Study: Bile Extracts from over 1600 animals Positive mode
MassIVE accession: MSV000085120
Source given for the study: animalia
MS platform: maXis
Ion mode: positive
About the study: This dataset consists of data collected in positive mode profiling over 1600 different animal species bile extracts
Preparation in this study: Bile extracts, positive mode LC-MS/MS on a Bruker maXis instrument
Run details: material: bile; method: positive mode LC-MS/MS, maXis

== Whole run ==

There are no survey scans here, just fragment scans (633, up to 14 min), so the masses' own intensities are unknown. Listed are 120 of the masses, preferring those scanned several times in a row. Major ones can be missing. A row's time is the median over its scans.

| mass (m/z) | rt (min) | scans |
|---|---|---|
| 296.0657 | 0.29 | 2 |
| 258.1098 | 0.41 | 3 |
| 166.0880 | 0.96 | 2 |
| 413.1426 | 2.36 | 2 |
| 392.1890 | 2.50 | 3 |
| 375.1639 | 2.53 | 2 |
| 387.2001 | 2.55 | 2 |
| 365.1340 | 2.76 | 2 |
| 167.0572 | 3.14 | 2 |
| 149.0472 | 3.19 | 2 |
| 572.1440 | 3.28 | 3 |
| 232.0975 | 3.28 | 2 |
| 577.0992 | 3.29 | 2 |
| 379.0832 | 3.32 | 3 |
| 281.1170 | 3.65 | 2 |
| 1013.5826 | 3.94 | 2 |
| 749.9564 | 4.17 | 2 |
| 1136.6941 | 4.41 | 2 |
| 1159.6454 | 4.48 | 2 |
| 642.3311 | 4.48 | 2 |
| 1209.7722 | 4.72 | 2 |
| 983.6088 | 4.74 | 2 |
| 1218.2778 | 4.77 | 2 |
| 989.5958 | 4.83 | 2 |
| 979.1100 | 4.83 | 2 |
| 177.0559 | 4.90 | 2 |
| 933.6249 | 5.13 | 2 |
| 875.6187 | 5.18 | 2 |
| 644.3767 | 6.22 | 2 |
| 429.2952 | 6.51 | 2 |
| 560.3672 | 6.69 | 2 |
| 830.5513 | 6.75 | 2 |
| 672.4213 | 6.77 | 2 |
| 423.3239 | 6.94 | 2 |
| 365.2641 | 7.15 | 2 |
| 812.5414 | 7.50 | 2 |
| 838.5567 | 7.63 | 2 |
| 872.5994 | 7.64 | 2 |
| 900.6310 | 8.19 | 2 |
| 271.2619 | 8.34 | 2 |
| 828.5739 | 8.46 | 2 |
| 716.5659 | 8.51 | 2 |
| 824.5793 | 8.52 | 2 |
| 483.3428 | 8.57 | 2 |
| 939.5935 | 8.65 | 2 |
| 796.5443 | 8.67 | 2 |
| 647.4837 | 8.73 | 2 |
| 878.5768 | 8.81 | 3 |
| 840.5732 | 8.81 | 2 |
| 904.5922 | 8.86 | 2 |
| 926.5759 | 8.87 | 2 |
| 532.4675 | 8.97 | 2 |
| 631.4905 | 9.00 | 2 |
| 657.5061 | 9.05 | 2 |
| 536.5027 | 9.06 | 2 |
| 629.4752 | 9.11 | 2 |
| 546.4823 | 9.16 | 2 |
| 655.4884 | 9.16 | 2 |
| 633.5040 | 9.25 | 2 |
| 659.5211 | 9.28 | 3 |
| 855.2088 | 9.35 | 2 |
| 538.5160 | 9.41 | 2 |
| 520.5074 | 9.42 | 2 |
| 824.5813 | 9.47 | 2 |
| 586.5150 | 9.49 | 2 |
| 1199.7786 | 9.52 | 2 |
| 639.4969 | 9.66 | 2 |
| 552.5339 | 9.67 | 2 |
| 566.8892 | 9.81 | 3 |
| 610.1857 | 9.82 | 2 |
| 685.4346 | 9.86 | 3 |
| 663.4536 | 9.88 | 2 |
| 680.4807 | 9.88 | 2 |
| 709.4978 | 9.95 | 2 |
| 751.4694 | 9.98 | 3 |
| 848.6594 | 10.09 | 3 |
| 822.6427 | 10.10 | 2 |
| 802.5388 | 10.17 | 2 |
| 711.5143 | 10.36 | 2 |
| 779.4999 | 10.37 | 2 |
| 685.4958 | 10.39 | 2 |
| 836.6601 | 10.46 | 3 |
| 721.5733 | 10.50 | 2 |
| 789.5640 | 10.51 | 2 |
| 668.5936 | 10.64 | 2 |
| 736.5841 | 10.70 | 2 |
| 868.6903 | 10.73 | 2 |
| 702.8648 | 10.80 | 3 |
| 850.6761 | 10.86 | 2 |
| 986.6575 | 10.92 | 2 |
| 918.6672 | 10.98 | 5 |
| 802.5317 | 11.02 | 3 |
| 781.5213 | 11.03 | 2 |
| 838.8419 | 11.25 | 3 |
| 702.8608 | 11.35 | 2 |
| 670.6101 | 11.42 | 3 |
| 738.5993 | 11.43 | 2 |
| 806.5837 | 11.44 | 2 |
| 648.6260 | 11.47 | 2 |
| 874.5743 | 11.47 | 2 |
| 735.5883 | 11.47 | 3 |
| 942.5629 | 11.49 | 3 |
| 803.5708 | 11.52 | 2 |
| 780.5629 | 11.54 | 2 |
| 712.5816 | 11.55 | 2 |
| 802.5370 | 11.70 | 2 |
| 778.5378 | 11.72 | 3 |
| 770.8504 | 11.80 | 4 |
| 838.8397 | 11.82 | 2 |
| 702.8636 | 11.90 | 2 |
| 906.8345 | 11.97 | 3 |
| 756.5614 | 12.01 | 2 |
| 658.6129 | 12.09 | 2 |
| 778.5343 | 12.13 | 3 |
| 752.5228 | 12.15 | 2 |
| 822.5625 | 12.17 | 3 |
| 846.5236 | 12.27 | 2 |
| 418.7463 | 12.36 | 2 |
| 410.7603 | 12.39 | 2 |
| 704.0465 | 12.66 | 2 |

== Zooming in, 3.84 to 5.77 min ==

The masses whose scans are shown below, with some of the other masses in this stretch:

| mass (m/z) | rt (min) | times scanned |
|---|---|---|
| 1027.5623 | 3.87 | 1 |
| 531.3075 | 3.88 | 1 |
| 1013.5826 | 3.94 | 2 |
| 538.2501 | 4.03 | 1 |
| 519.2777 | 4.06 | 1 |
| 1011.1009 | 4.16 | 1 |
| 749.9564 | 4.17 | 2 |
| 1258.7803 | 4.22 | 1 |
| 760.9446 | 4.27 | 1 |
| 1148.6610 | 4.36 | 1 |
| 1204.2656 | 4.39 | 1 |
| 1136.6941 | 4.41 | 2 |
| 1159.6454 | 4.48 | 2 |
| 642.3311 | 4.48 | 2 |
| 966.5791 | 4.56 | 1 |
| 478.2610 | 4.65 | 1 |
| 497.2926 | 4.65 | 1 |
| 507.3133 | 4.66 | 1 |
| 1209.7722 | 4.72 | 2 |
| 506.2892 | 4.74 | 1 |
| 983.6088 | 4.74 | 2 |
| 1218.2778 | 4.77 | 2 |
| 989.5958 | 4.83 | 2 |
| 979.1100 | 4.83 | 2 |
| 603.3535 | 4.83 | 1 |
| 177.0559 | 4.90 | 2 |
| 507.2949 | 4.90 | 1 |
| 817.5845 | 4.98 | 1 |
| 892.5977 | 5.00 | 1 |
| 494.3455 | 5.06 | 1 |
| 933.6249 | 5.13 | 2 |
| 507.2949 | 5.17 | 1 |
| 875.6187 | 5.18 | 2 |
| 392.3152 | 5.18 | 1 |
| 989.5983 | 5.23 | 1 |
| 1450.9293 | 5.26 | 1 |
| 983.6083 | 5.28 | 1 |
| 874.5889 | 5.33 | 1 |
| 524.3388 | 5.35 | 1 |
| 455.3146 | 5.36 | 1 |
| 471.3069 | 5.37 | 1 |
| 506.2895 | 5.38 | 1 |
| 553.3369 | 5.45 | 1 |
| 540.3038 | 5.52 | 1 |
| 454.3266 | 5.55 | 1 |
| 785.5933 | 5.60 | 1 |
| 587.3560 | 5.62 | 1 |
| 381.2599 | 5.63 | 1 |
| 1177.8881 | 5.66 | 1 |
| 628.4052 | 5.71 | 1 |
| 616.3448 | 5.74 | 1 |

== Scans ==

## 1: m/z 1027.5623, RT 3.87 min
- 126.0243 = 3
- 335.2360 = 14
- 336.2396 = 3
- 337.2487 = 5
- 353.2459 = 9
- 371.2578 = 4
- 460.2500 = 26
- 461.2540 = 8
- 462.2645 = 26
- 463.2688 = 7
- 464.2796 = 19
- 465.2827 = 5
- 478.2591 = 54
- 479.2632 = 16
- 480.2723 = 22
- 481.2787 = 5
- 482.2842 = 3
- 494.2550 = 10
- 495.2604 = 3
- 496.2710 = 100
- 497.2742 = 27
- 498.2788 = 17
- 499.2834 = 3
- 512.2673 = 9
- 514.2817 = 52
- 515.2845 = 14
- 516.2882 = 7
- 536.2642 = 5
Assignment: The ion is C52H87N2O14S2+. Estimated probability 0.99.

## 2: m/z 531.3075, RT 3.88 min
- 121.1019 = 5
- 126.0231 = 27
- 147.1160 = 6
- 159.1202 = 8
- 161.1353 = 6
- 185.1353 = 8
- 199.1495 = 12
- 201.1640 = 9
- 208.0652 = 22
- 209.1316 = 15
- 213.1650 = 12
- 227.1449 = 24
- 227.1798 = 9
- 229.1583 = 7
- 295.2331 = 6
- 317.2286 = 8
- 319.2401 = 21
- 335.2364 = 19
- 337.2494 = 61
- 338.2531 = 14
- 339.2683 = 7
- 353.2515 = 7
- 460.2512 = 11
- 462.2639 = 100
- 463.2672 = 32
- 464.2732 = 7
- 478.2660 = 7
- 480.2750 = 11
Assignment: The ion is C26H47N2O7S+. Another ion of the same compound would help confirm this. Estimated probability 0.92.
Annotated peaks: 121.1019 C9H13+; 126.0231 C2H8NO3S+; 147.1160 C11H15+; 159.1202 C9H19S+; 161.1353 C9H21S+; 185.1353 C11H21S+; 201.1640 C15H21+; 208.0652 C7H14NO4S+; 227.1798 C17H23+; 229.1583 C16H21O+; 460.2512 C26H38NO4S+; 478.2660 C26H40NO5S+ (2 H2O + NH3 lost)

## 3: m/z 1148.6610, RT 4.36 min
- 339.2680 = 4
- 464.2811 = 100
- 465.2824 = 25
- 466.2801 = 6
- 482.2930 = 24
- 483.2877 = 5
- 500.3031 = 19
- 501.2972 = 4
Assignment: Ion formula probably C58H103N2O16S2+. What was isolated is the M+1 isotope of that ion. Estimated probability 0.84.

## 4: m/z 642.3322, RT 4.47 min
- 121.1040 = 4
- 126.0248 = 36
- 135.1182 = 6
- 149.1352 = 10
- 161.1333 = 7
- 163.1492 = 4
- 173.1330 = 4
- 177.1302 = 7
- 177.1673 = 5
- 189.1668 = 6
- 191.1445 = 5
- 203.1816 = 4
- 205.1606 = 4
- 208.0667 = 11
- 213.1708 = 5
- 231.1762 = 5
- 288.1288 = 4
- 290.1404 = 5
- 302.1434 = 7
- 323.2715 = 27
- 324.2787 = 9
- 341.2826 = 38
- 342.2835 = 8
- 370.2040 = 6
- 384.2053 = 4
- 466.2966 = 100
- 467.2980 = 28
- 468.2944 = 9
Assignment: Fragments with one fitting formula: 161.1333 C12H17+, 135.1182 C10H15+.

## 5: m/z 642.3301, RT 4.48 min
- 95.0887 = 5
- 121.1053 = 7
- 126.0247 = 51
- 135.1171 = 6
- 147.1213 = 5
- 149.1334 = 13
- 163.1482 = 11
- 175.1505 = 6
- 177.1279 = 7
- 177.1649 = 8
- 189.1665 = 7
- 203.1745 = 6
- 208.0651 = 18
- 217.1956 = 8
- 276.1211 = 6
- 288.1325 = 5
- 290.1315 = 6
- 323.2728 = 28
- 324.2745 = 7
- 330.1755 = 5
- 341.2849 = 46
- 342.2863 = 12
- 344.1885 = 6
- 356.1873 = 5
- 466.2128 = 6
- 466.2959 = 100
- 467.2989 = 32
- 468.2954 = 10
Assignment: Losses from the precursor: C6H8O6 to 466.2959. Fragments with one fitting formula: 149.1334 C11H17+, 135.1171 C10H15+.

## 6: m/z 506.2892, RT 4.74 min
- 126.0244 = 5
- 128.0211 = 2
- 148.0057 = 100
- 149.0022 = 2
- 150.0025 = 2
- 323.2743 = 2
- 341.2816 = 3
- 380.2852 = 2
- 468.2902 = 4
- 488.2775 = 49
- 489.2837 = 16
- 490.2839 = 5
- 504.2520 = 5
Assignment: The ion is C26H45NNaO5S+. Estimated probability 1.00.
Annotated peaks: 148.0057 C4H6NO3S+; 488.2775 C26H43NNaO4S+ (H2O lost)

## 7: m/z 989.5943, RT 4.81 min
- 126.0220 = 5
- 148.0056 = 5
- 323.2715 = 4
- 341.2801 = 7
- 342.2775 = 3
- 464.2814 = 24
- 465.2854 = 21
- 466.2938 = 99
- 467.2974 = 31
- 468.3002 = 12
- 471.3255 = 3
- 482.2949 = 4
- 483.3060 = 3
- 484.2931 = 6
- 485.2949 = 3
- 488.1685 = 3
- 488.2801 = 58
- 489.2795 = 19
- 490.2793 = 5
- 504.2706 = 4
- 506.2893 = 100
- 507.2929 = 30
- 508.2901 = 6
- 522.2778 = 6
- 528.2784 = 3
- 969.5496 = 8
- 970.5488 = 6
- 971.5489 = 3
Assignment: The ion is C52H90N2NaO10S2+. Estimated probability 1.00. Class: Steroids and steroid derivatives.
Annotated peaks: 126.0220 C2H8NO3S+; 148.0056 C4H6NO3S+

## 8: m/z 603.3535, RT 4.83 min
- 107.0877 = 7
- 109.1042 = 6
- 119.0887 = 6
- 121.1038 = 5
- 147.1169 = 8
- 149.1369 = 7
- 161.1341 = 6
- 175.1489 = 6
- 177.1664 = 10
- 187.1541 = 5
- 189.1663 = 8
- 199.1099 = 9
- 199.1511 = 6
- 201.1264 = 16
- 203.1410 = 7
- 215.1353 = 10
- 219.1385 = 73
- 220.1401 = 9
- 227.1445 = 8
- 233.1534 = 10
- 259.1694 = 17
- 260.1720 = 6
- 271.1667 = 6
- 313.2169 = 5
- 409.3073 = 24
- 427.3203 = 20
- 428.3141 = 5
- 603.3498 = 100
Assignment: Losses from the precursor: C6H8O6 to 427.3203.

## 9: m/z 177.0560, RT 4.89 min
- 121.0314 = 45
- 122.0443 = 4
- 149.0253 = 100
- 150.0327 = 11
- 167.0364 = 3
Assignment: Ion formula probably C7H13O3S+. May be an in-source fragment. Estimated probability 0.52.
Annotated peaks: 121.0314 C4H9O2S+ (C3H4O lost); 149.0253 C5H9O3S+ (C2H4 lost)

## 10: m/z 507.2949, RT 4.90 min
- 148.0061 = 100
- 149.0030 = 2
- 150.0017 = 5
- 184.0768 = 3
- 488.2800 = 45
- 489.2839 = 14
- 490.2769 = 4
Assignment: Formula candidates: C20H49N2O8P2+, score 0.21.

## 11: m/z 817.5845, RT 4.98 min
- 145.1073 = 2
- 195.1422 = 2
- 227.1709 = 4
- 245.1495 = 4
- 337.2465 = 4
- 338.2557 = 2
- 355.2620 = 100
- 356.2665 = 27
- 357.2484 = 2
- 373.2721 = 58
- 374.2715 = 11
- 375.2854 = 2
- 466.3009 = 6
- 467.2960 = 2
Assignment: The ion is C48H81O10+. Estimated probability 1.00.
Annotated peaks: 355.2620 C24H35O2+; 373.2721 C24H37O3+

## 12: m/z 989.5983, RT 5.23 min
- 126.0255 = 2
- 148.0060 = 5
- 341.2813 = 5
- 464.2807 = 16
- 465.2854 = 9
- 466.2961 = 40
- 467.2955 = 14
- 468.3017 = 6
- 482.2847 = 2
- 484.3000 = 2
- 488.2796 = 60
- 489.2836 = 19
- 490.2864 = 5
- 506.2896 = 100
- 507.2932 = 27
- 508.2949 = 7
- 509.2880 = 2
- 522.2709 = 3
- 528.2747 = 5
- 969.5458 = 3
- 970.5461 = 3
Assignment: The ion is C52H90N2NaO10S2+. Estimated probability 1.00. Class: Steroids and steroid derivatives.
Annotated peaks: 148.0060 C4H6NO3S+

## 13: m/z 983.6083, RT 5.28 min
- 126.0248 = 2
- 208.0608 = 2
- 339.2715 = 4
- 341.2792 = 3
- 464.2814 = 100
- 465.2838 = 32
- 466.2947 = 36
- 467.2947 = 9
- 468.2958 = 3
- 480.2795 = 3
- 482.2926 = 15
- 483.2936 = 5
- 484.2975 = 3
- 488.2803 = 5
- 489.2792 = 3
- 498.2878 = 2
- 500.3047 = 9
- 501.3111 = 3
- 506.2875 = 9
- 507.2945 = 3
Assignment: Ion formula probably C48H93N2O14P2+. Another ion of the same compound would help confirm this. Estimated probability 0.55.

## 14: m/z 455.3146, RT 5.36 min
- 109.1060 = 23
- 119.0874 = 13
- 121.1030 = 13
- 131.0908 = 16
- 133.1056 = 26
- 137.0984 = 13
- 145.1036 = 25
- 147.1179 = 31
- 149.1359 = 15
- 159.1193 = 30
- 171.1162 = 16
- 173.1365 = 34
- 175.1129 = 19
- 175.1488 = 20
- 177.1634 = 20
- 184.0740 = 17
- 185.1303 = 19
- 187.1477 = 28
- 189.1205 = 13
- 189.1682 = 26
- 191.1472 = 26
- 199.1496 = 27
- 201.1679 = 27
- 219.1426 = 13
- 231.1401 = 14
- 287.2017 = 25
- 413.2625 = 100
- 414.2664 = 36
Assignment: Ion formula probably C27H44NaO4+. Another ion of the same compound would help confirm this. Some main peaks are unassigned, so the spectrum may be mixed.

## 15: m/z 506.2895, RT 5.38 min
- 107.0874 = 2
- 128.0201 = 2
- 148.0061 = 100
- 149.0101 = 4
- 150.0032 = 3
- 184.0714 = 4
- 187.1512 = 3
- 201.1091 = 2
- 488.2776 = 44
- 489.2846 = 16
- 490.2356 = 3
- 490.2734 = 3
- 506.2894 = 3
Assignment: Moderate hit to Taurolithocholic acid, CC(CCC(=O)NCCS(=O)(=O)O)C1CCC2C3CCC4CC(O)CCC4(C)C3CCC12C; C26H45NO5S as [M+Na]+. The formula is firmer than the structure. The isomer CC(CCC(=O)NCCS(=O)(=O)O)C1CCC2C3CCC4CCCCC4(C)C3CC(O)C12C fits about as well.
Annotated peaks: 148.0061 C4H6NO3S+; 488.2776 C26H43NNaO4S+ (H2O lost); 506.2894 C26H45NNaO5S+ (precursor)

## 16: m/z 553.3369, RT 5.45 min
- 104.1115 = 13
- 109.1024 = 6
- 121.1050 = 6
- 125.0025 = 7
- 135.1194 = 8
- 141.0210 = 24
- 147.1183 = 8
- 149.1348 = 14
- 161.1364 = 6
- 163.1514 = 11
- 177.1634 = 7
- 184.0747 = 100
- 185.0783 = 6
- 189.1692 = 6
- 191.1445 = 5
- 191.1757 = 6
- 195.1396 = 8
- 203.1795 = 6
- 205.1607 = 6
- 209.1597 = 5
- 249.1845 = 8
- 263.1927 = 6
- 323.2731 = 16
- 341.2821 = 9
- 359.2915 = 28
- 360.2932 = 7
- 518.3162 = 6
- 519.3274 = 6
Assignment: Fragments with one fitting formula: 109.1024 C8H13+. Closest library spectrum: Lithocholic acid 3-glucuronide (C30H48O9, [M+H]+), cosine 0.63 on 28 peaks; too weak to name it.

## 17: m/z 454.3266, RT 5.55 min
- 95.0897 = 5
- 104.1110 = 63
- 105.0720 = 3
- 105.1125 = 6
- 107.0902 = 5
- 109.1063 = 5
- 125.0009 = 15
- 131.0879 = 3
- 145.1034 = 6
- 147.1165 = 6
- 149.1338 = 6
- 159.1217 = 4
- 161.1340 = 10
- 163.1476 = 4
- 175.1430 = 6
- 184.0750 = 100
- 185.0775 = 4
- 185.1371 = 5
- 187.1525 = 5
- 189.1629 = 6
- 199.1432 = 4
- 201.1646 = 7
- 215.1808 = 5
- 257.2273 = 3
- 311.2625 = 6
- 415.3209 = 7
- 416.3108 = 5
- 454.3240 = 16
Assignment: The ion is C22H49NO6P+.

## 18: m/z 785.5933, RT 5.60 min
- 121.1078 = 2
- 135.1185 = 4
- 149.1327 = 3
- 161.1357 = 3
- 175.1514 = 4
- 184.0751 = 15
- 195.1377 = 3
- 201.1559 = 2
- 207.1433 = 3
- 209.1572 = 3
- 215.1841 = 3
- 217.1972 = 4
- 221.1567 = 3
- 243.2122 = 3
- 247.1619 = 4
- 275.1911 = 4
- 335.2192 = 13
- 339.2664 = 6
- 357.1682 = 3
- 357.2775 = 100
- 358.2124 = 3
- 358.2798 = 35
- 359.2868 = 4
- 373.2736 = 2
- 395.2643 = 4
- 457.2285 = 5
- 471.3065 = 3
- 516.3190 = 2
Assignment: Ion formula probably C48H81O8+. Estimated probability 0.85.
Annotated peaks: 335.2192 C20H31O4+; 339.2664 C24H35O+; 357.2775 C24H37O2+

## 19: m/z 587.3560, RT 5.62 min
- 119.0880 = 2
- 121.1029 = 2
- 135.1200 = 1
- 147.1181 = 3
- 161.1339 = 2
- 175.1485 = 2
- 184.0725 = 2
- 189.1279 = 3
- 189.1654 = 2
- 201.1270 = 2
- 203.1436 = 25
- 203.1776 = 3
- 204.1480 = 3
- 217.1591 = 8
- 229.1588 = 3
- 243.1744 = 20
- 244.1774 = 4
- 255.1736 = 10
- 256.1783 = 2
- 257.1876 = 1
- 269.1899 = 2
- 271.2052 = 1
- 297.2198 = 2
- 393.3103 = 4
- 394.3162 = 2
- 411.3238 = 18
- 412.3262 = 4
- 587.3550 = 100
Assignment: Ion formula probably C34H51O8+. Estimated probability 0.69.
Annotated peaks: 147.1181 C11H15+; 161.1339 C12H17+; 175.1485 C13H19+; 189.1279 C13H17O+; 189.1654 C14H21+; 201.1270 C14H17O+; 203.1436 C14H19O+; 203.1776 C15H23+; 217.1591 C15H21O+; 229.1588 C16H21O+; 243.1744 C17H23O+; 255.1736 C18H23O+; 257.1876 C18H25O+; 269.1899 C19H25O+; 271.2052 C19H27O+; 297.2198 C21H29O+; 411.3238 C28H43O2+; 587.3550 C34H51O8+ (precursor)

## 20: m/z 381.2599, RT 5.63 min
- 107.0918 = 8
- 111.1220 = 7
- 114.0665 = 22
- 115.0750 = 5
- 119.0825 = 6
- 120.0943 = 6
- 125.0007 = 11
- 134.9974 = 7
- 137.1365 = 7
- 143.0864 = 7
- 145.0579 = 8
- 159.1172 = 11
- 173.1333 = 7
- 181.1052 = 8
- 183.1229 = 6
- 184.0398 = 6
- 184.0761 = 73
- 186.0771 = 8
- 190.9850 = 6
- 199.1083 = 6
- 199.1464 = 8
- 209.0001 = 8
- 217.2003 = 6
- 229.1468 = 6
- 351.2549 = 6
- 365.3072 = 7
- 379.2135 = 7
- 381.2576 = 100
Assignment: Fragments with one fitting formula: 159.1172 C12H15+, 143.0864 C11H11+.

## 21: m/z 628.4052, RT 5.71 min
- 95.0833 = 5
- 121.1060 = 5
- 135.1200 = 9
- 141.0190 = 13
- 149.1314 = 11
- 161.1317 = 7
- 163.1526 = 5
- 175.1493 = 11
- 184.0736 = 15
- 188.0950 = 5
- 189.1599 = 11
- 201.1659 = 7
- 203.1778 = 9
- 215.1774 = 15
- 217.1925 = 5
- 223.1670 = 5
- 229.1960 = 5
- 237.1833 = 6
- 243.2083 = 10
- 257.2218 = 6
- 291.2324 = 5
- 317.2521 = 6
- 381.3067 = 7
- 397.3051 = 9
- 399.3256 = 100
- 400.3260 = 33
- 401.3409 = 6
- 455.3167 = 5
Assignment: C33H58NO10+; most likely C33H54O10 as [M+NH4]+. No structure assigned. Estimated probability 0.90.
Annotated peaks: 141.0190 C6H5O4+; 149.1314 C11H17+; 161.1317 C12H17+; 175.1493 C13H19+; 201.1659 C15H21+; 203.1778 C15H23+; 215.1774 C16H23+; 229.1960 C17H25+; 237.1833 C15H25O2+; 243.2083 C18H27+; 291.2324 C19H31O2+; 399.3256 C27H43O2+; 401.3409 C27H45O2+

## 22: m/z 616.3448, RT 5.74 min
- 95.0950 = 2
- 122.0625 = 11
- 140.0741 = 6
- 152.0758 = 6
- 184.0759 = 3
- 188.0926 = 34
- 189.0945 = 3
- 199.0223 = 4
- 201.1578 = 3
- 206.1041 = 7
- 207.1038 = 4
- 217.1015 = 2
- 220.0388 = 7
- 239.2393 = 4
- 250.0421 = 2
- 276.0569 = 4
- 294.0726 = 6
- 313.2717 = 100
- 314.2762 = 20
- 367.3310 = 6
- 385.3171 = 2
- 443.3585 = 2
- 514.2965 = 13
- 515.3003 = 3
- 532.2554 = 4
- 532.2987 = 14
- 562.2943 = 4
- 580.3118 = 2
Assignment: C27H55NO12P+; most likely C27H54NO12P as [M+H]+. No structure assigned. Estimated probability 0.88.
Possible structures for C27H54NO12P [M+H]+ (probability): CCCCCCCCCCCCCCCC(=O)OCC(O)COP(=O)(O)OCCNCC1(O)OCC(O)C(O)C1O (0.41); CCCCCCCCCCCCCCCC(=O)OC(CO)COP(=O)(O)OCCNCC1(O)OCC(O)C(O)C1O (0.13); none of these (0.46)
Annotated peaks: 188.0926 C8H14NO4+; 206.1041 C8H16NO5+; 294.0726 C10H17NO7P+; 313.2717 C19H37O3+; 532.2987 C26H47NO8P+

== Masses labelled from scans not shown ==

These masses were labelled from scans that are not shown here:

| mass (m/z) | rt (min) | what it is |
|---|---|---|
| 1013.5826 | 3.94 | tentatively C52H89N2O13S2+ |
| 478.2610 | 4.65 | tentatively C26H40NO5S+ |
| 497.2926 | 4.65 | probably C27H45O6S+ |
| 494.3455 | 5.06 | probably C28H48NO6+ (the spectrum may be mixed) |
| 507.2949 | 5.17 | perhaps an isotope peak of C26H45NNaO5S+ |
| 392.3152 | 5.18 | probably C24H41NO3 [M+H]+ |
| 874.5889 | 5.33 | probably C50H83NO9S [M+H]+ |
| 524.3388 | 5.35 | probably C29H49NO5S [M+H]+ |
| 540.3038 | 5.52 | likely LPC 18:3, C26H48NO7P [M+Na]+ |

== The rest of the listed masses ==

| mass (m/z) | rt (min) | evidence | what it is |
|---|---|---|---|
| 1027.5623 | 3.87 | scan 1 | C52H87N2O14S2+ |
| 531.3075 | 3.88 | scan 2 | probably C26H47N2O7S+ |
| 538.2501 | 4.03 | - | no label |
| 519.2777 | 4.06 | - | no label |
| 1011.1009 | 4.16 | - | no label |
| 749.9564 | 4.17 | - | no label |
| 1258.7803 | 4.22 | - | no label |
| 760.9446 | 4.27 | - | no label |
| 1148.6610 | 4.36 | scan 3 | perhaps an isotope peak of C58H103N2O16S2+ |
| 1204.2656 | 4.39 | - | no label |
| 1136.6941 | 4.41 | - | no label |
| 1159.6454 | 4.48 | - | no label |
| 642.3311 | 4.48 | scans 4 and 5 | no label |
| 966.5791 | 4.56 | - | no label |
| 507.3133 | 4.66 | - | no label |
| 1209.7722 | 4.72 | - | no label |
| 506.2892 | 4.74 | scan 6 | C26H45NNaO5S+ |
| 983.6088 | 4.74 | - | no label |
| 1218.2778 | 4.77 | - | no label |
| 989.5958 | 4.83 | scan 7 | C52H90N2NaO10S2+ |
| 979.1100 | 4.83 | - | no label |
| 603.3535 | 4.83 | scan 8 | no label |
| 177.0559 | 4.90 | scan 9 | tentatively C7H13O3S+ |
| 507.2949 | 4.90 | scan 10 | no label |
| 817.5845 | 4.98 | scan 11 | C48H81O10+ |
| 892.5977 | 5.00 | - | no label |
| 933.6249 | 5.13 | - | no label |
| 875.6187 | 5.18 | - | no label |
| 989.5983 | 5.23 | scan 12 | C52H90N2NaO10S2+ |
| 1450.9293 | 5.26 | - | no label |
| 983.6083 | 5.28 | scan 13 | tentatively C48H93N2O14P2+ |
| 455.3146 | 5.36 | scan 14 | tentatively C27H44NaO4+ (the spectrum may be mixed) |
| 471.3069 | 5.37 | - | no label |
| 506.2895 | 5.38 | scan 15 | tentatively Taurolithocholic acid or an isomer, C26H45NO5S [M+Na]+ |
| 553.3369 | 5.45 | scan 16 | no label |
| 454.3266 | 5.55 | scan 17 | probably C22H49NO6P+ |
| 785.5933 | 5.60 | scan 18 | tentatively C48H81O8+ |
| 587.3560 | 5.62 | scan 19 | tentatively C34H51O8+ |
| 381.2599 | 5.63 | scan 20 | no label |
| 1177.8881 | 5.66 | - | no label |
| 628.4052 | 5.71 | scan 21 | probably C33H54O10 [M+NH4]+ |
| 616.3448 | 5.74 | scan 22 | probably C27H54NO12P [M+H]+ |